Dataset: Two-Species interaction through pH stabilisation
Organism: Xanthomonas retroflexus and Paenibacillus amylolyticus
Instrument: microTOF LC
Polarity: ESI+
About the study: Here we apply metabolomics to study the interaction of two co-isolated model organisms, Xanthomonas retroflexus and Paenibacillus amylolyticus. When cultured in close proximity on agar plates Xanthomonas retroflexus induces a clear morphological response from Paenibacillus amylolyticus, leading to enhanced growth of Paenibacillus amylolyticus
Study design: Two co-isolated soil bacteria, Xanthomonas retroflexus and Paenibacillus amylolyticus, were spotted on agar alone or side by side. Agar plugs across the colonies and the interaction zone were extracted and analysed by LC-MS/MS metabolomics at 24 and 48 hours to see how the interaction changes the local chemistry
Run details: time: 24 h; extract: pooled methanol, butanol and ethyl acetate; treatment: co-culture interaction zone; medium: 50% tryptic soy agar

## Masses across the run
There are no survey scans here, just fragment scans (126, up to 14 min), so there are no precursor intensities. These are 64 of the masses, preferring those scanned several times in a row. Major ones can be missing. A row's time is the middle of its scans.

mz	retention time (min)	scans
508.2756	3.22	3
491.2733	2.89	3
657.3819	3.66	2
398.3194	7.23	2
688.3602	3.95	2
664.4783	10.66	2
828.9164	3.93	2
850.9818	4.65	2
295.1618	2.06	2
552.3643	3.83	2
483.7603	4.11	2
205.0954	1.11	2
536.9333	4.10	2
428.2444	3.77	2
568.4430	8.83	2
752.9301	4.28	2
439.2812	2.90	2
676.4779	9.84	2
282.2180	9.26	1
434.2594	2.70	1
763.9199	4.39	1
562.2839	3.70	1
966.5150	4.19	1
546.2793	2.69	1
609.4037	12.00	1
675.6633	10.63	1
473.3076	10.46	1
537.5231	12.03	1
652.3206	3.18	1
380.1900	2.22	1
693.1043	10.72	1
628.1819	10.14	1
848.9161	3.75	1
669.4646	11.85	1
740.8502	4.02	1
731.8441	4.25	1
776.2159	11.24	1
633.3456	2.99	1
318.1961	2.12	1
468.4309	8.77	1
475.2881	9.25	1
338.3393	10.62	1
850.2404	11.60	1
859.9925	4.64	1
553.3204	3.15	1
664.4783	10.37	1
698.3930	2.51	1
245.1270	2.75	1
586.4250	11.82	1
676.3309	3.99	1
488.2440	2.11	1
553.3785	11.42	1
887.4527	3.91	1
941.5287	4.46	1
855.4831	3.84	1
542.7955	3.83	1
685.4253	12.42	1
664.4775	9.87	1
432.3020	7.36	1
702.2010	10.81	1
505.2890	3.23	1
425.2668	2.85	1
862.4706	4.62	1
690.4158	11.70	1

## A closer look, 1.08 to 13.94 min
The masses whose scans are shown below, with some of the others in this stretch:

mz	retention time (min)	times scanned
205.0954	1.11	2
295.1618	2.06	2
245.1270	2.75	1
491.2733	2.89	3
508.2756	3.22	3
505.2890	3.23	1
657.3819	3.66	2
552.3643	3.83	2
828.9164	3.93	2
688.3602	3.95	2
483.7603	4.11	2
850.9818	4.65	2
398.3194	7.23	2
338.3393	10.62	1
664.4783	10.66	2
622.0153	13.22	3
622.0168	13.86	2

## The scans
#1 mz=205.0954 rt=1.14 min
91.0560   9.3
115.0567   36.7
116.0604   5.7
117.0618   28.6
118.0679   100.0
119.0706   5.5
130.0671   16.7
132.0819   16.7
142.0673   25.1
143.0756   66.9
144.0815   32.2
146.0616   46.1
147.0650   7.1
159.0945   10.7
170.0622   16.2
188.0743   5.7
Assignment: Ion formula probably C11H13N2O2+. A better scan would help confirm this.
Assigned peaks: 170.0622 C11H8NO+ | 146.0616 C9H8NO+ | 142.0673 C10H8N+ | 132.0819 C9H10N+ | 130.0671 C9H8N+ | 115.0567 C9H7+ | 91.0560 C7H7+

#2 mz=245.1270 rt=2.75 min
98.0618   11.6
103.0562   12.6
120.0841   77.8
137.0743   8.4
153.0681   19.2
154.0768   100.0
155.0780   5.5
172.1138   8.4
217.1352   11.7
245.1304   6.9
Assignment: [M+H]+ of C14H16N2O2; probably cyclo(L-Phe-D-Pro), O=C1NC(Cc2ccccc2)C(=O)N2CCCC12 or a near isomer. Likely class: Carboxylic acids and derivatives.
Assigned peaks: 245.1304 precursor | 217.1352 C13H17N2O+ | 172.1138 C12H14N+ | 153.0681 C7H9N2O2+ | 103.0562 C8H7+ | 98.0618 C5H8NO+

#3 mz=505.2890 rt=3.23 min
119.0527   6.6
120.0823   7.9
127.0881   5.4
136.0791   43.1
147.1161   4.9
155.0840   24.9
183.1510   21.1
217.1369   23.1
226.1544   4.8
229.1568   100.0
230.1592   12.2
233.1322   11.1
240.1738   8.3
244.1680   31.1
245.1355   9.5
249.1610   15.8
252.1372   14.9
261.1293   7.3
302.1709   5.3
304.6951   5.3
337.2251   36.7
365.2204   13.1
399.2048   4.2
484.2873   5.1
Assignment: Ion formula probably C25H38N5O6+. The selected precursor is its M+1 isotope peak.

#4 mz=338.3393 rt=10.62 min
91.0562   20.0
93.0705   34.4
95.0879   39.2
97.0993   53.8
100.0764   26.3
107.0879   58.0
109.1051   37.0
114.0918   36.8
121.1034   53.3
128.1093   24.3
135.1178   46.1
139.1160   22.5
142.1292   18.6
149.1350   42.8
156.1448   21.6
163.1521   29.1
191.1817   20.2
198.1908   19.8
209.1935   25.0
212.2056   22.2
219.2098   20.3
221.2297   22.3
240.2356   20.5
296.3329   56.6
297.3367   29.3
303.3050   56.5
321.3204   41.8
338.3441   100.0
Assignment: A weak lead: FA 22:1 amide, C22H43NO, [M+H]+.
Assigned peaks: 338.3441 precursor | 321.3204 C22H41O+ | 303.3050 C22H39+ | 296.3329 C20H42N+ | 240.2356 C15H30NO+ | 221.2297 C16H29+ | 209.1935 C14H25O+ | 149.1350 C11H17+ | 135.1178 C10H15+ | 128.1093 C7H14NO+ | 121.1034 C9H13+ | 114.0918 C6H12NO+ | 107.0879 C8H11+ | 100.0764 C5H10NO+ | 95.0879 C7H11+ | 93.0705 C7H9+ | 91.0562 C7H7+

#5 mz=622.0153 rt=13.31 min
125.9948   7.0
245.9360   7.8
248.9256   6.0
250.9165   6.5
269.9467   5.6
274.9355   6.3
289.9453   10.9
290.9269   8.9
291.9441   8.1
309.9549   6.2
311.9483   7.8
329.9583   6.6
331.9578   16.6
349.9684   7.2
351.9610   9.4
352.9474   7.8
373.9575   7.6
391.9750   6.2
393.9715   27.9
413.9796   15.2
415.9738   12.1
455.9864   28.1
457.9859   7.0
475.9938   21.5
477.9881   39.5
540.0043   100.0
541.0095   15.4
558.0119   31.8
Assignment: Reads as inorganic or metal-containing ion. A better scan would help confirm this.

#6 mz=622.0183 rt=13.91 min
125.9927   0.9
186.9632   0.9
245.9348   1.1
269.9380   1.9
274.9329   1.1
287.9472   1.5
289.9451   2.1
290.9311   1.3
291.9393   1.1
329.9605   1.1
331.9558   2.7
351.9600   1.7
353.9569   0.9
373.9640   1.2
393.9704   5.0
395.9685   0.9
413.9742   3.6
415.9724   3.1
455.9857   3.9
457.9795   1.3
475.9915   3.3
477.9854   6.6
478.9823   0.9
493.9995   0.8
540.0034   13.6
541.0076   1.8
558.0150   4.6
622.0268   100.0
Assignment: Reads as inorganic or metal-containing ion. A better scan would help confirm this.

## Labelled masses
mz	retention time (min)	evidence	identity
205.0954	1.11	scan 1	tentatively C11H13N2O2+
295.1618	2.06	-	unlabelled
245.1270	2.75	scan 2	likely cyclo(L-Phe-D-Pro) or an isomer, C14H16N2O2 [M+H]+
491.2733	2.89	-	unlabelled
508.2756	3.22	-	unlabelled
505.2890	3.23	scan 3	perhaps an isotope peak of C25H38N5O6+
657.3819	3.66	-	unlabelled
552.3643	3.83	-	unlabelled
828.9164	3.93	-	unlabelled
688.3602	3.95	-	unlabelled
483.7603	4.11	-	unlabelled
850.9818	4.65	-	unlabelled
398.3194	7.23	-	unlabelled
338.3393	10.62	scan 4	tentatively FA 22:1 amide, C22H43NO [M+H]+, usually a lab contaminant
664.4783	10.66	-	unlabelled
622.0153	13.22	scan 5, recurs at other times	probably an inorganic or metal-containing ion (perhaps background, or a peak's tail)
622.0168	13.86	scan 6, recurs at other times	probably an inorganic or metal-containing ion (perhaps background, or a peak's tail)